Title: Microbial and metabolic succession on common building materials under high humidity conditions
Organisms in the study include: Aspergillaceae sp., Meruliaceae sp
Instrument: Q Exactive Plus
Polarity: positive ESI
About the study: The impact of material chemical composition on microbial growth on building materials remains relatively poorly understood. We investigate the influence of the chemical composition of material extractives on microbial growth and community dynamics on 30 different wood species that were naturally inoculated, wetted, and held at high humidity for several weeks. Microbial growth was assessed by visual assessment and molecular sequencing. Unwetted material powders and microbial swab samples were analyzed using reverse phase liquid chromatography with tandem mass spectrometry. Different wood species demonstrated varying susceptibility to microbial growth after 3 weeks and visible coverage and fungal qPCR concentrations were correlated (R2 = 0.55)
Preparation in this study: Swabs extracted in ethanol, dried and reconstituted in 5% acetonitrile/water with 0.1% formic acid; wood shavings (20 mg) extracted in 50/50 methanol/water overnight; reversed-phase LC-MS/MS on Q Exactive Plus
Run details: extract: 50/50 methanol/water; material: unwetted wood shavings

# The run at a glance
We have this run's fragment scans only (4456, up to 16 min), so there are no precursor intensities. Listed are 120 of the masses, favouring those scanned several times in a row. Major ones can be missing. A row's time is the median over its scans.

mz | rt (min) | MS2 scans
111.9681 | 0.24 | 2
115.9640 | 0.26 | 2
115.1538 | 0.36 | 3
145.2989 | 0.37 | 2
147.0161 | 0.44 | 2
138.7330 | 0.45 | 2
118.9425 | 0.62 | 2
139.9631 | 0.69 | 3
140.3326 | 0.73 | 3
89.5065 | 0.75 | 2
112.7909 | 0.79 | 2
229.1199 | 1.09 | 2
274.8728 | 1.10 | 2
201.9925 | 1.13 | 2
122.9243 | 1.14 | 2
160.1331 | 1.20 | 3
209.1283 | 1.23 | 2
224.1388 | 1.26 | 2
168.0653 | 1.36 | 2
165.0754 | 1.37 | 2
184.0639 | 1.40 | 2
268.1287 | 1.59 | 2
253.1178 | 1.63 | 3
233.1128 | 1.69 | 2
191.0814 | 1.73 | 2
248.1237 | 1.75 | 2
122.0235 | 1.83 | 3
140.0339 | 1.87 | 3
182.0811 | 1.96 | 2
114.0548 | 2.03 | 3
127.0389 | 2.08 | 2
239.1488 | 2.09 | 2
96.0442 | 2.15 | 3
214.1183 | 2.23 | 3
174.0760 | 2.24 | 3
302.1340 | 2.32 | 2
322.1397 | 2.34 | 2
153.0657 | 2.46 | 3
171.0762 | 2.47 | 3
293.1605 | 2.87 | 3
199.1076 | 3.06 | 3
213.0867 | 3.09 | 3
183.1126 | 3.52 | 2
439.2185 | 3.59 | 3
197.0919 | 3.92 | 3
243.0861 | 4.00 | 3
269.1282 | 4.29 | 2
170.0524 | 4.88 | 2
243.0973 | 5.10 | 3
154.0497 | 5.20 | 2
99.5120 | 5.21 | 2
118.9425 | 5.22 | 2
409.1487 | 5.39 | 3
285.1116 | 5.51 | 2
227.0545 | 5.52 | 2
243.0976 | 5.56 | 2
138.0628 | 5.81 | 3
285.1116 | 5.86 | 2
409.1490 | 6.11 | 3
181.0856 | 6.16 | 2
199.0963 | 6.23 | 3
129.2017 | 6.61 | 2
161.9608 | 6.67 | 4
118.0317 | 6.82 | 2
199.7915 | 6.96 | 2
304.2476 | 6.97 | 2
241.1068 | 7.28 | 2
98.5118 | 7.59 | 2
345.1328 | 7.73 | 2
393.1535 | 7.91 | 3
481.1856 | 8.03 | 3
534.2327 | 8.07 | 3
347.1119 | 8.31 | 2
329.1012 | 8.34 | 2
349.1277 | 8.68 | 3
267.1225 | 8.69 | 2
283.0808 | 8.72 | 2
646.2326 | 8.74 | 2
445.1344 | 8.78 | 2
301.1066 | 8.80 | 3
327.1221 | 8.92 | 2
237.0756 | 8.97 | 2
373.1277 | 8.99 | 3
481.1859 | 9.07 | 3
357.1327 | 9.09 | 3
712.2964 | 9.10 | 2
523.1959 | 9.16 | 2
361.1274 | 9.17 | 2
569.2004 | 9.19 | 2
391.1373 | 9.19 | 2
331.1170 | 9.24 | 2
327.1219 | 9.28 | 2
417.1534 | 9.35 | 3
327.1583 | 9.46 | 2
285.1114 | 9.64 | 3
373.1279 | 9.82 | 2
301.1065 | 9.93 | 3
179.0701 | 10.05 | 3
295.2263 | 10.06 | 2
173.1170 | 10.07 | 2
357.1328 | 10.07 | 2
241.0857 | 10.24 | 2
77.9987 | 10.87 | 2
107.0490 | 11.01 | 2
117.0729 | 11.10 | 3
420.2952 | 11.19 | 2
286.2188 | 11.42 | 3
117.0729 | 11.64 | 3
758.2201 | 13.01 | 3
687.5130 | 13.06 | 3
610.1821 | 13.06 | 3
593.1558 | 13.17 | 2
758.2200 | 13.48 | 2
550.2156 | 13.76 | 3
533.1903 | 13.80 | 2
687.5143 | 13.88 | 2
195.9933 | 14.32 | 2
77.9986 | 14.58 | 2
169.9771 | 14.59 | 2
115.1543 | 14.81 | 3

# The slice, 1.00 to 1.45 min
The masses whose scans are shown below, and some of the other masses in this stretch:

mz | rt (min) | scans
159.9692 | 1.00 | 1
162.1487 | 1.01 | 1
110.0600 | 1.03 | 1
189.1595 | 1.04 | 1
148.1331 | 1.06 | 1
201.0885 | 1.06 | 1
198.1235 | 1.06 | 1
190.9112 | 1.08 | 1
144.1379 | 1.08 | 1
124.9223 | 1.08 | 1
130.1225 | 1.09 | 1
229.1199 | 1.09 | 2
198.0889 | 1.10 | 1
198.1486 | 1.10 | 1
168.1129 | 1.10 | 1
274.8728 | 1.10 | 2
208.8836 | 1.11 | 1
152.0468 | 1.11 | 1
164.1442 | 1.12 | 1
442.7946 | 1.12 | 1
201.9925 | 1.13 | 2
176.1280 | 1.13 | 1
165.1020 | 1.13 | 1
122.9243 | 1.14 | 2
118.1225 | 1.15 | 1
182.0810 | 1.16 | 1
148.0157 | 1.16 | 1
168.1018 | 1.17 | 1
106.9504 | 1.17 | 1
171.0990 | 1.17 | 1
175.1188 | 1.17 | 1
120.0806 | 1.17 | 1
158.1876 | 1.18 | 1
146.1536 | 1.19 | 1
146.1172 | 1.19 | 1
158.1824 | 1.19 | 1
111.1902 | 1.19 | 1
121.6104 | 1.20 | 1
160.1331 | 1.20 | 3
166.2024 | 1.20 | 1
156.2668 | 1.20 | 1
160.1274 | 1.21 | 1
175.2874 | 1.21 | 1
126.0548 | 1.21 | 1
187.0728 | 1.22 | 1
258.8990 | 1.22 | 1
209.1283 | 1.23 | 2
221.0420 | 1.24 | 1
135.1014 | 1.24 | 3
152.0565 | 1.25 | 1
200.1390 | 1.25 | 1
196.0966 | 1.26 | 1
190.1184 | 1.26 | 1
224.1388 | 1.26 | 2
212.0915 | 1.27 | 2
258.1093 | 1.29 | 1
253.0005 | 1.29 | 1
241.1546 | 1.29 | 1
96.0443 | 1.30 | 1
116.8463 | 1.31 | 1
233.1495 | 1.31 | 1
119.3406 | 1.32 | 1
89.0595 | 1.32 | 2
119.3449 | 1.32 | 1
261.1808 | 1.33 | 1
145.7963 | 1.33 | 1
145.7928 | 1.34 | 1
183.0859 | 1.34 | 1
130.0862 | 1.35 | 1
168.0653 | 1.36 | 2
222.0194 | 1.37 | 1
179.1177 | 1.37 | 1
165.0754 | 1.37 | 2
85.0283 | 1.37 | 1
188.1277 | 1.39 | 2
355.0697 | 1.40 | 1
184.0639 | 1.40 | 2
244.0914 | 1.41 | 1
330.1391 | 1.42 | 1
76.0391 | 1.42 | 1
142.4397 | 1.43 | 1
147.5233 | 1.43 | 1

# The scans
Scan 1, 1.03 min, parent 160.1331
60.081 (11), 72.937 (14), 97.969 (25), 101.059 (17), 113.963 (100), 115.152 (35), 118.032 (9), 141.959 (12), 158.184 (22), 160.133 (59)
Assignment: Tentative composition C8H18NO2+. Much of the strong signal is not assigned to this ion.

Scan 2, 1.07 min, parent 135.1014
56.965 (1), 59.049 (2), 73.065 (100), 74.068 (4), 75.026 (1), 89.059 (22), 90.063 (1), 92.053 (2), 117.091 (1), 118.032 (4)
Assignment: [M+H]+ of C6H14O3, probably 2-(2-Ethoxyethoxy)ethanol, CCOCCOCCO. Likely class: Organooxygen compounds.
Chance of each structure for C6H14O3 [M+H]+:
80% 2-(2-Ethoxyethoxy)ethanol, CCOCCOCCO
20% something else
Peak formulas, by exact mass:
89.059: C4H9O2+ loss of C2H6O
73.065: C4H9O+ loss of C2H6O2

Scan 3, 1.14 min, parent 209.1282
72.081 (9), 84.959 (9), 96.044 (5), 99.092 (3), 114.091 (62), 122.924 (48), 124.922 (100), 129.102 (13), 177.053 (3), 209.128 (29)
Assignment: Tentative composition C11H17N2O2+. A better scan would help confirm this. Much of the strong signal is not assigned to this ion.

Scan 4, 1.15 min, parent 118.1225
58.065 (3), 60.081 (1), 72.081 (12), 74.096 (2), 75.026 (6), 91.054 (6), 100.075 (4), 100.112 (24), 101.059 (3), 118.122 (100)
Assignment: C6H16NO+; most likely C6H15NO as [M+H]+. No structure assigned.
Chance of each structure for C6H15NO [M+H]+:
35% N,N-Diethylethanolamine, CCN(CC)CCO
7% 3-(ethylamino)butan-2-ol, CCNC(C)C(C)O
58% something else
Peak formulas, by exact mass:
118.122: C6H16NO+ precursor
100.112: C6H14N+ loss of H2O
74.096: C4H12N+ loss of C2H4O
72.081: C4H10N+ loss of C2H6O
60.081: C3H10N+ loss of C3H6O
58.065: C3H8N+ loss of C3H8O

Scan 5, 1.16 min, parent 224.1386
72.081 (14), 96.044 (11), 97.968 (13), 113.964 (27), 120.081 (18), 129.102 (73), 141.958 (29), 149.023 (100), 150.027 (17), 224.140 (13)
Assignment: Fragments with one fitting formula: 120.081 C8H10N+, 72.081 C4H10N+.

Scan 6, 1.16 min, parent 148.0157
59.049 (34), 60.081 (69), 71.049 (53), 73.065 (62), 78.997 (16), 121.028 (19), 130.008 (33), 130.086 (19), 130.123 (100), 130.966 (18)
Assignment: Fragments with one fitting formula: 59.049 C3H7O+.

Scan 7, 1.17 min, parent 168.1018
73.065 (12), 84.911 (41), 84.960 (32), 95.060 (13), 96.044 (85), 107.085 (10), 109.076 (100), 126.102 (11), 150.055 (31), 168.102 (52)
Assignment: C9H14NO2+; most likely C9H13NO2 as [M+H]+. No structure assigned.

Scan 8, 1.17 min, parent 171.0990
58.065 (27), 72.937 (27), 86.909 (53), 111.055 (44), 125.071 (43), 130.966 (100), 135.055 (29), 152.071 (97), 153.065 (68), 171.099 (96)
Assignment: Fragments with one fitting formula: 111.055 C5H7N2O+.

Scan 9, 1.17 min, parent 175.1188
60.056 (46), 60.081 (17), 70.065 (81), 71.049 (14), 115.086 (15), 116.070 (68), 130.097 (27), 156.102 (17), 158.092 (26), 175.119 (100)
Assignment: Formula C6H14N4O2, ion [M+H]+. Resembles Arginine (N=C(N)NCCCC(N)C(=O)O) but not peak for peak; possibly an isomer. Compound class: Carboxylic acids and derivatives.
Peak formulas, by exact mass:
175.119: C6H15N4O2+ precursor
158.092: C6H12N3O2+ loss of NH3
130.097: C5H12N3O+ loss of CH3NO
116.070: C5H10NO2+ loss of CH5N3
115.086: C5H11N2O+ loss of CH4N2O
71.049: C4H7O+ loss of C2H8N4O
70.065: C4H8N+ loss of C2H7N3O2

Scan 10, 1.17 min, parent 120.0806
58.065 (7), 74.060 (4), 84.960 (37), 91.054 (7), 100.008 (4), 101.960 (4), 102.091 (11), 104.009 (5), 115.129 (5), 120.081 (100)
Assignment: The ion is C8H10N+. This ion alone may not settle the call.

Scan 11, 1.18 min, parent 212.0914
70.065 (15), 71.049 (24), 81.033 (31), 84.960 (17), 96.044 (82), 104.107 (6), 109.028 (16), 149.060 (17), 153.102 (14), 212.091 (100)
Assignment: The ion is C10H14NO4+.
Chance of each structure for C10H13NO4 [M+H]+:
19% 1-[4-hydroxy-5-(hydroxymethyl)oxolan-2-yl]pyridin-4-one, O=c1ccn(C2CC(O)C(CO)O2)cc1
7% O=Cc1cccn1C1CC(O)C(CO)O1
6% 1-[4-hydroxy-5-(hydroxymethyl)oxolan-2-yl]pyridin-2-one, O=c1ccccn1C1CC(O)C(CO)O1
68% something else
Peak formulas, by exact mass:
212.091: C10H14NO4+ precursor
149.060: C9H9O2+ loss of CH5NO2
109.028: C6H5O2+ loss of C4H9NO2
96.044: C5H6NO+ loss of C5H8O3
81.033: C5H5O+ loss of C5H9NO3
71.049: C4H7O+ loss of C6H7NO3
70.065: C4H8N+ loss of C6H6O4

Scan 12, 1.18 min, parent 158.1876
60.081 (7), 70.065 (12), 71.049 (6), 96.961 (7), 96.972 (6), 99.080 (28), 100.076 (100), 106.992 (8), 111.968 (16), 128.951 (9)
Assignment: Unknown.

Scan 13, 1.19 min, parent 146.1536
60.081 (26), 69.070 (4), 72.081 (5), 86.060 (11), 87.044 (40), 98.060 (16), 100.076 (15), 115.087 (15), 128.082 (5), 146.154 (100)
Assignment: Tentative composition C8H20NO+.

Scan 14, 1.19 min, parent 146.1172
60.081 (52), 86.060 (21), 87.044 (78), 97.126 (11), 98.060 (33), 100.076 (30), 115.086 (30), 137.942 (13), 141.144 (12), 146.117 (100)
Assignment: The ion is C7H16NO2+.
Peak formulas, by exact mass:
146.117: C7H16NO2+ precursor
100.076: C5H10NO+ loss of C2H6O
98.060: C5H8NO+
87.044: C4H7O2+ loss of C3H9N
86.060: C4H8NO+ loss of C3H8O
60.081: C3H10N+ loss of C4H6O2

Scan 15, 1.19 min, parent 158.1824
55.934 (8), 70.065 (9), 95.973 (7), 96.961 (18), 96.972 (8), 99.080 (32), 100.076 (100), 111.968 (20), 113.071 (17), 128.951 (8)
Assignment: Unassigned.

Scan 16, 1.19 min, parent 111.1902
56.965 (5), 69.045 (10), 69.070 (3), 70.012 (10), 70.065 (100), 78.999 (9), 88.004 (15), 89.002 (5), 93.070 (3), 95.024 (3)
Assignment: Unassigned.

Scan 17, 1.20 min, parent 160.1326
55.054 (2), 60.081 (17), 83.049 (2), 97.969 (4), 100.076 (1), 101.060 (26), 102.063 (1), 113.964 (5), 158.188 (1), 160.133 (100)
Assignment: The ion is C8H18NO2+.
Peak formulas, by exact mass:
160.133: C8H18NO2+ precursor
101.060: C5H9O2+ loss of C3H9N
83.049: C5H7O+
60.081: C3H10N+ loss of C5H8O2
55.054: C4H7+ loss of C4H11NO2

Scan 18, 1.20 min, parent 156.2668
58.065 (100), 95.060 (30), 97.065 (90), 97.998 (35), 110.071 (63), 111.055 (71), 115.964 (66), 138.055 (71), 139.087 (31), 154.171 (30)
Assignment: Not annotated.

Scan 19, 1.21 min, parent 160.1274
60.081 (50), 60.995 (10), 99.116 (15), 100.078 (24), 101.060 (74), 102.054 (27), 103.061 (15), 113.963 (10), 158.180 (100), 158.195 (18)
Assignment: Not annotated.

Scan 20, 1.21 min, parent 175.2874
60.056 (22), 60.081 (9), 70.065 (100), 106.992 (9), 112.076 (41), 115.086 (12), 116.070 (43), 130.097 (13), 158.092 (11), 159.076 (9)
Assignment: Not annotated.

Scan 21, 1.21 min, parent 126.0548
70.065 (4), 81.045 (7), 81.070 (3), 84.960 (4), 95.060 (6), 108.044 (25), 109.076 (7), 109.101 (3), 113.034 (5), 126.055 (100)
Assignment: The ion is C6H8NO2+. A better scan would help confirm this.

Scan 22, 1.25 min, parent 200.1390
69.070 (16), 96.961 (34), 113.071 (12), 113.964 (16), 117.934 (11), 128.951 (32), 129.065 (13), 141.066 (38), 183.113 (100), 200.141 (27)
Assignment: C9H18N3O2+; most likely C9H17N3O2 as [M+H]+. No structure assigned.
Peak formulas, by exact mass:
200.141: C9H18N3O2+ precursor
183.113: C9H15N2O2+ loss of NH3
141.066: C6H9N2O2+ loss of C3H9N
129.065: C5H9N2O2+ loss of C4H9N
113.071: C5H9N2O+ loss of C4H9NO
69.070: C5H9+ loss of C4H9N3O2

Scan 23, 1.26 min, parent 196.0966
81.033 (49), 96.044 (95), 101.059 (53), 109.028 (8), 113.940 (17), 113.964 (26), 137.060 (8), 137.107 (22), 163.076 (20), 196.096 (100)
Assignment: C10H14NO3+; most likely C10H13NO3 as [M+H]+. No structure assigned.
Peak formulas, by exact mass:
196.096: C10H14NO3+ precursor
137.060: C8H9O2+ loss of C2H5NO
109.028: C6H5O2+ loss of C4H9NO
101.059: C5H9O2+ loss of C5H5NO
96.044: C5H6NO+ loss of C5H8O2
81.033: C5H5O+ loss of C5H9NO2

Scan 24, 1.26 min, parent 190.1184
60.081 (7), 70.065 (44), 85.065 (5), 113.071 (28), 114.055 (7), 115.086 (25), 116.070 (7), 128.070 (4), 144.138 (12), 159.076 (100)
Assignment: C7H16N3O3+; most likely C7H15N3O3 as [M+H]+. No structure assigned. Likely class: Carboxylic acids and derivatives.
Peak formulas, by exact mass:
159.076: C6H11N2O3+ loss of CH5N
128.070: C6H10NO2+ loss of CH6N2O
116.070: C5H10NO2+ loss of C2H6N2O
115.086: C5H11N2O+ loss of C2H5NO2
114.055: C5H8NO2+ loss of C2H8N2O
113.071: C5H9N2O+ loss of C2H7NO2
85.065: C5H9O+ loss of C2H7N3O2
70.065: C4H8N+ loss of C3H8N2O3
60.081: C3H10N+ loss of C4H6N2O3

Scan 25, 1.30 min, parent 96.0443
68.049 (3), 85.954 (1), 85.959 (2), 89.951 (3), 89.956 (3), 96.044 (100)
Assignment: C5H6NO+; most likely C5H5NO as [M+H]+. No structure assigned.

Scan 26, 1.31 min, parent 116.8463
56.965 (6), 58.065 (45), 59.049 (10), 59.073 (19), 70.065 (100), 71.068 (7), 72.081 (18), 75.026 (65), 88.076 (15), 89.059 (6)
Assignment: No confident match or formula.

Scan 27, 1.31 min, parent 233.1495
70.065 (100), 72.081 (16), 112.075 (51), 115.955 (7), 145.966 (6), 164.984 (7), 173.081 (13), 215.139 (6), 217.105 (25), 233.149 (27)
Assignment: C10H21N2O4+; most likely C10H20N2O4 as [M+H]+. No structure assigned. Likely class: Carboxylic acids and derivatives.
Peak formulas, by exact mass:
233.149: C10H21N2O4+ precursor
215.139: C10H19N2O3+ loss of H2O
173.081: C8H13O4+ loss of C2H8N2
112.075: C6H10NO+ loss of C4H11NO3
72.081: C4H10N+ loss of C6H11NO4
70.065: C4H8N+ loss of C6H13NO4

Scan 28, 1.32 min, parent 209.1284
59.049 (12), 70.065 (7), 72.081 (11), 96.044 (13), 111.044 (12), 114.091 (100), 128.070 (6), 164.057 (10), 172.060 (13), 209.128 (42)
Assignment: Tentative composition C11H17N2O2+.
Peak formulas, by exact mass:
209.128: C11H17N2O2+ precursor
128.070: C6H10NO2+ loss of C5H7N
114.091: C6H12NO+ loss of C5H5NO
111.044: C6H7O2+ loss of C5H10N2
96.044: C5H6NO+ loss of C6H11NO
72.081: C4H10N+ loss of C7H7NO2
70.065: C4H8N+ loss of C7H9NO2
59.049: C3H7O+ loss of C8H10N2O

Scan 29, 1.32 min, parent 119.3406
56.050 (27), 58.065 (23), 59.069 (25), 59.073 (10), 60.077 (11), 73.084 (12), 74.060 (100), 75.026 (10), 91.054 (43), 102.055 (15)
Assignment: Not annotated.

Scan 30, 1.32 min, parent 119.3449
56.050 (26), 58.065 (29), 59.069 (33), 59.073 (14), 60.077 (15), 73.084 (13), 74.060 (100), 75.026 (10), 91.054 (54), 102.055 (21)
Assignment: No annotation.

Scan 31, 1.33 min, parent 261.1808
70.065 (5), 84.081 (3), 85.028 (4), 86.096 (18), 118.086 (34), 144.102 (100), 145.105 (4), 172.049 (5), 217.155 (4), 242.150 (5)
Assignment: The ion is C12H25N2O4+.
Peak formulas, by exact mass:
217.155: C10H21N2O3+ loss of C2H4O
144.102: C7H14NO2+ loss of C5H11NO2
118.086: C5H12NO2+ loss of C7H13NO2
86.096: C5H12N+ loss of C7H13NO4
70.065: C4H8N+ loss of C8H17NO4

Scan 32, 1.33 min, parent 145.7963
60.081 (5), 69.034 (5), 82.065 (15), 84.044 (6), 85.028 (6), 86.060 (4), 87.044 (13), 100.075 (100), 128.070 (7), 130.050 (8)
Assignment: No annotation.

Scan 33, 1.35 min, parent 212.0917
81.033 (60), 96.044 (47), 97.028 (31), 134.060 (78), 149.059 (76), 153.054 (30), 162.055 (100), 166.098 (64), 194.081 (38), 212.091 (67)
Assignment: C10H14NO4+; most likely C10H13NO4 as [M+H]+. No structure assigned.
Peak formulas, by exact mass:
212.091: C10H14NO4+ precursor
194.081: C10H12NO3+ loss of H2O
162.055: C9H8NO2+
153.054: C8H9O3+ loss of C2H5NO
149.059: C9H9O2+ loss of CH5NO2
134.060: C8H8NO+ loss of C2H6O3
97.028: C5H5O2+ loss of C5H9NO2
96.044: C5H6NO+ loss of C5H8O3
81.033: C5H5O+ loss of C5H9NO3

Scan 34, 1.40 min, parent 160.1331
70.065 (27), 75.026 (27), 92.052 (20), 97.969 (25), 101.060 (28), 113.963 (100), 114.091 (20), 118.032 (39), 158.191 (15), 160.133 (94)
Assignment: The ion is C8H18NO2+. Much of the strong signal is not assigned to this ion.

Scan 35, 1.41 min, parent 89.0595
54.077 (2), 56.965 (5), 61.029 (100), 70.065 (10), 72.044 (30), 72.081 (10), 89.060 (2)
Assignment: Neutral losses: C2H4 to 61.029. Fragments with one fitting formula: 61.029 C2H5O2+.

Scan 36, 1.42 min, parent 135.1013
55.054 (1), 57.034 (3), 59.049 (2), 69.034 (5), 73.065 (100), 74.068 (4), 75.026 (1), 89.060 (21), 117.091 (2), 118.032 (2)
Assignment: [M+H]+ of C6H14O3, probably 2-(2-Ethoxyethoxy)ethanol, CCOCCOCCO. Likely class: Organooxygen compounds.
Chance of each structure for C6H14O3 [M+H]+:
80% 2-(2-Ethoxyethoxy)ethanol, CCOCCOCCO
20% something else
Peak formulas, by exact mass:
89.060: C4H9O2+ loss of C2H6O
73.065: C4H9O+ loss of C2H6O2
69.034: C4H5O+

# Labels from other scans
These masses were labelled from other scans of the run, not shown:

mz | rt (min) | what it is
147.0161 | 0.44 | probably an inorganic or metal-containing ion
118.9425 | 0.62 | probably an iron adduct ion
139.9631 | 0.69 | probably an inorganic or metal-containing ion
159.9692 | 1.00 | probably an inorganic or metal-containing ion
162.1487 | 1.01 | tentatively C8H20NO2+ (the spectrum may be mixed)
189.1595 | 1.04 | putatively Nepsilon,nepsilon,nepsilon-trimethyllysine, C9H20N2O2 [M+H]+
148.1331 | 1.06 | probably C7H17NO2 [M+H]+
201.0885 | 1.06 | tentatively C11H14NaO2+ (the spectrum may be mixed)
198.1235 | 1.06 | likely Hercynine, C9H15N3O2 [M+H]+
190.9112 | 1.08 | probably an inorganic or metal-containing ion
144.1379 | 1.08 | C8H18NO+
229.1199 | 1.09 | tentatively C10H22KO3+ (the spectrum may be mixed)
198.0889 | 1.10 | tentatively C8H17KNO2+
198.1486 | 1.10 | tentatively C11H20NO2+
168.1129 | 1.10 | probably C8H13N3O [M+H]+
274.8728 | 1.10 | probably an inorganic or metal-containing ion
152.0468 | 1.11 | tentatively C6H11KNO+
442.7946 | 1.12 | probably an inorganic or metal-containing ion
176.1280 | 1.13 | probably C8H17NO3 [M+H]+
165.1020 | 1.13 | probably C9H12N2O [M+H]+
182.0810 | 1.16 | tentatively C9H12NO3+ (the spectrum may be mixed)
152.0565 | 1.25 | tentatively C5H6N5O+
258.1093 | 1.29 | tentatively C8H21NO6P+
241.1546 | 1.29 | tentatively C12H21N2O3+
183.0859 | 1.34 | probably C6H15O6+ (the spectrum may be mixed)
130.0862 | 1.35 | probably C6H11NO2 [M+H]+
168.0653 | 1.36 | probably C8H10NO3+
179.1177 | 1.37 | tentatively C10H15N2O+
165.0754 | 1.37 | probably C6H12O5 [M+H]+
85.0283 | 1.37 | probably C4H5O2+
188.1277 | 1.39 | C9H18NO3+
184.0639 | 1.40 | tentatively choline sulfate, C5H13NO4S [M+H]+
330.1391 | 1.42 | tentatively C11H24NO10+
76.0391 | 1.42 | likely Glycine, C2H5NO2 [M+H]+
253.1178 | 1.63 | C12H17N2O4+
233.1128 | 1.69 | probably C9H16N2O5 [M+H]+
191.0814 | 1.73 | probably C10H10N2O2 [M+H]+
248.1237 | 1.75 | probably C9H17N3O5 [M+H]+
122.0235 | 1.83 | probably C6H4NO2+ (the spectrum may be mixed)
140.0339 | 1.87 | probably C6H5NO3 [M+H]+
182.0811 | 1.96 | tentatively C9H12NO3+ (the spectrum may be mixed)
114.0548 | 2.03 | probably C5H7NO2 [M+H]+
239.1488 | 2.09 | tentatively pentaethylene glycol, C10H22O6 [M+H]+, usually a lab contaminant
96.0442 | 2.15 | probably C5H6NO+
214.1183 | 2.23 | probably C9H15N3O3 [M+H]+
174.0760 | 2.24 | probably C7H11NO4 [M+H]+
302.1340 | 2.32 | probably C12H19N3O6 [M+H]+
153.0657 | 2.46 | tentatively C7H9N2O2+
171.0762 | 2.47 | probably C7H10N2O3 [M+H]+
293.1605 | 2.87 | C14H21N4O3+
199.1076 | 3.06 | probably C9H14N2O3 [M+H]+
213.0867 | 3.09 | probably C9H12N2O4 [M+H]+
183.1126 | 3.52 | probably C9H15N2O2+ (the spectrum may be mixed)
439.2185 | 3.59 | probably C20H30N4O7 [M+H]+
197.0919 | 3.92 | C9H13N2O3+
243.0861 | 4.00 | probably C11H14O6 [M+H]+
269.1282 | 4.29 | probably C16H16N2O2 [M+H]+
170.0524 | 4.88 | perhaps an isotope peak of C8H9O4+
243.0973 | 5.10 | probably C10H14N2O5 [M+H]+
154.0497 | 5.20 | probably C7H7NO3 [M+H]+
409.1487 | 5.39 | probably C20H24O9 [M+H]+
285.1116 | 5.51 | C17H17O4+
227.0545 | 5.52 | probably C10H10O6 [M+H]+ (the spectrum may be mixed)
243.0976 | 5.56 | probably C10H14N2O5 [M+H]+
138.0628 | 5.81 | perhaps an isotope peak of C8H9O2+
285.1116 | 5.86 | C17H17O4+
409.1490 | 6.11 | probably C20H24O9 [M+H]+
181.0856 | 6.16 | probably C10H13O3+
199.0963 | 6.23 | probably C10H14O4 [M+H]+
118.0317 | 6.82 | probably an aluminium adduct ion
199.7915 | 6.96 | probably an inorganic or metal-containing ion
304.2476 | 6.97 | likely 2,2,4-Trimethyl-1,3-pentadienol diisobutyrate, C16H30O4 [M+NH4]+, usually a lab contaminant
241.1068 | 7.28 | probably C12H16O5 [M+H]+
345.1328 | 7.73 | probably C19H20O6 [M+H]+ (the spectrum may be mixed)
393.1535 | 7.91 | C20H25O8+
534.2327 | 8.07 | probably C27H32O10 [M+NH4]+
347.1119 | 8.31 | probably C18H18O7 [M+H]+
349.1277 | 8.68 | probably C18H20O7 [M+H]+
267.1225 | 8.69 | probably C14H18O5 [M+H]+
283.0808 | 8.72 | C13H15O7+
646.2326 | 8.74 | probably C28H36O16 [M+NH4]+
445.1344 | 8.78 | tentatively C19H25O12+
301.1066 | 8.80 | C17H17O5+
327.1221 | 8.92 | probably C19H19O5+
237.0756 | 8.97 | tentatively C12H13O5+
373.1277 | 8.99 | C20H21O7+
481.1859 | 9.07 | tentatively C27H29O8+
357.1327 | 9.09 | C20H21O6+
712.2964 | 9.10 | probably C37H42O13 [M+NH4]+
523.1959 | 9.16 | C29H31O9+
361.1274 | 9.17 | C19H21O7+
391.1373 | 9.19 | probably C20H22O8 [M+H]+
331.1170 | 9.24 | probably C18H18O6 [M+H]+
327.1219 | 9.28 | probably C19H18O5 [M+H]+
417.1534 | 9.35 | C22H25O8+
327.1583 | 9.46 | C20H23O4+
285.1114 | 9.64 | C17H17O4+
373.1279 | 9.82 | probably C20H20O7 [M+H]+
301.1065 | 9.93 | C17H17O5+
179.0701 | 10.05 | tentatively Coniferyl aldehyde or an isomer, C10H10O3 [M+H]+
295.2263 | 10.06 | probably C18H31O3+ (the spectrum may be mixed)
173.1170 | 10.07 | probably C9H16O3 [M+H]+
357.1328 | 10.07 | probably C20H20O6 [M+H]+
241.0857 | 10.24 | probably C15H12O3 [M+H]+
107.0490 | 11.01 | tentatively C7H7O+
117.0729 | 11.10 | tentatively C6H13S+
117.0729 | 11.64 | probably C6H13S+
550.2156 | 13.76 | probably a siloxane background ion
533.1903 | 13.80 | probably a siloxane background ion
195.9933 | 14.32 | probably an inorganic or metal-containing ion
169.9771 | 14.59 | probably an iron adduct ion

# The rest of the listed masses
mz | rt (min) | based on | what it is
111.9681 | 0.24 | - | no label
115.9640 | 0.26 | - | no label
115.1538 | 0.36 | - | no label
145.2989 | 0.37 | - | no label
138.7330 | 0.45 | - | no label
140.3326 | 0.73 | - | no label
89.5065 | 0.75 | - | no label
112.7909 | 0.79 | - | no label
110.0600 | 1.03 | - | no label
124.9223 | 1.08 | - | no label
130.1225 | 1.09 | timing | probably [M+H-H2O]+ of the molecule that gives 148.1331 (C7H17NO2)
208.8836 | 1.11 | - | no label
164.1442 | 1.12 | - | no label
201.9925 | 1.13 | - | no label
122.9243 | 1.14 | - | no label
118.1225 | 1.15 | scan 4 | probably C6H15NO [M+H]+
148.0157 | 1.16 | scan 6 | no label
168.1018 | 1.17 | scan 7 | probably C9H13NO2 [M+H]+
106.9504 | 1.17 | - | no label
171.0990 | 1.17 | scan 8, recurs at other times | no label (perhaps background, or a peak's tail)
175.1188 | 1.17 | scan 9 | tentatively Arginine or an isomer, C6H14N4O2 [M+H]+
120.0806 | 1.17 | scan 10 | probably C8H10N+
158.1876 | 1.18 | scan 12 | no label
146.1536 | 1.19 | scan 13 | tentatively C8H20NO+
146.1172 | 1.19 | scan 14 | C7H16NO2+
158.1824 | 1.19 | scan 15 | no label
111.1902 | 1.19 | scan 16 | no label
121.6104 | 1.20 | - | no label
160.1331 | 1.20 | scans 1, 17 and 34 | tentatively C8H18NO2+ (the spectrum may be mixed)
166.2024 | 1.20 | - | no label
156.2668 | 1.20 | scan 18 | no label
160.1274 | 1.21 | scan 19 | no label
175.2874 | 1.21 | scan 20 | no label
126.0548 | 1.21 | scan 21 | probably C6H8NO2+
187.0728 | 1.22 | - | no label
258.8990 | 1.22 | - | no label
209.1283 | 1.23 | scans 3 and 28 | tentatively C11H17N2O2+ (the spectrum may be mixed)
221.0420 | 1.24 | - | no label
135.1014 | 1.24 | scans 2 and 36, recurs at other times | likely 2-(2-Ethoxyethoxy)ethanol, C6H14O3 [M+H]+, usually a lab contaminant (perhaps background, or a peak's tail)
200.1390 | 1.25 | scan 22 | probably C9H17N3O2 [M+H]+
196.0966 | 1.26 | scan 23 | probably C10H13NO3 [M+H]+
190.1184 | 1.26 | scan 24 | probably C7H15N3O3 [M+H]+
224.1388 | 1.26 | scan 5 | no label
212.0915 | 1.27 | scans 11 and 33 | probably C10H13NO4 [M+H]+
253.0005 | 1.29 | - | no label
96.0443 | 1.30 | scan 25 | probably C5H5NO [M+H]+
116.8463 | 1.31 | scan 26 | no label
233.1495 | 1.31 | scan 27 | probably C10H20N2O4 [M+H]+
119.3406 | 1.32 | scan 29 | no label
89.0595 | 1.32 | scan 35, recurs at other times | no label (perhaps background, or a peak's tail)
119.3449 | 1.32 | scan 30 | no label
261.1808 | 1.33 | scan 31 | C12H25N2O4+
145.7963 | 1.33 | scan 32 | no label
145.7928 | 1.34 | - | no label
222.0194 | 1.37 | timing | probably [M+K]+ of the molecule that gives 184.0639 (tentatively choline sulfate)
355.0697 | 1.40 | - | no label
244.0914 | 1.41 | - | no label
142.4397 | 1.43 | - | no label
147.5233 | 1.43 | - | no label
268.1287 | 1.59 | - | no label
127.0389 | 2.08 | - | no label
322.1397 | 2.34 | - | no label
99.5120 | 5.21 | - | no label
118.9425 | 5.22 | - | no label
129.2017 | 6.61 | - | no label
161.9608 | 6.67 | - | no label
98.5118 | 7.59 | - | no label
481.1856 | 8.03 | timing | probably [M+H-2H2O]+ of the molecule that gives 534.2327 (C27H32O10)
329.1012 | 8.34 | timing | probably [M+H-H2O]+ of the molecule that gives 347.1119 (C18H18O7)
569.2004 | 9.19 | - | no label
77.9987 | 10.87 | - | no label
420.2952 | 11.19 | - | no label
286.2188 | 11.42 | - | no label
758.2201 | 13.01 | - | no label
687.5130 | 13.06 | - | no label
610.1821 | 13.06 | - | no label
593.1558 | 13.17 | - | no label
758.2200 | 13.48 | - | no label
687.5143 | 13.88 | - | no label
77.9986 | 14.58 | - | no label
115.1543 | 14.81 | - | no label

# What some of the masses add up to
- At 1.06 min, 2 masses probably come from one molecule, C7H17NO2: 148.1331 [M+H]+ and 130.1225 [M+H-H2O]+.
- At 1.40 min, 2 masses probably come from one molecule, tentatively choline sulfate (C5H13NO4S): 184.0639 [M+H]+ and 222.0194 [M+K]+.
- At 8.07 min, 2 masses probably come from one molecule, C27H32O10: 534.2327 [M+NH4]+ and 481.1856 [M+H-2H2O]+.
- At 8.31 min, 2 masses probably come from one molecule, C18H18O7: 347.1119 [M+H]+ and 329.1012 [M+H-H2O]+.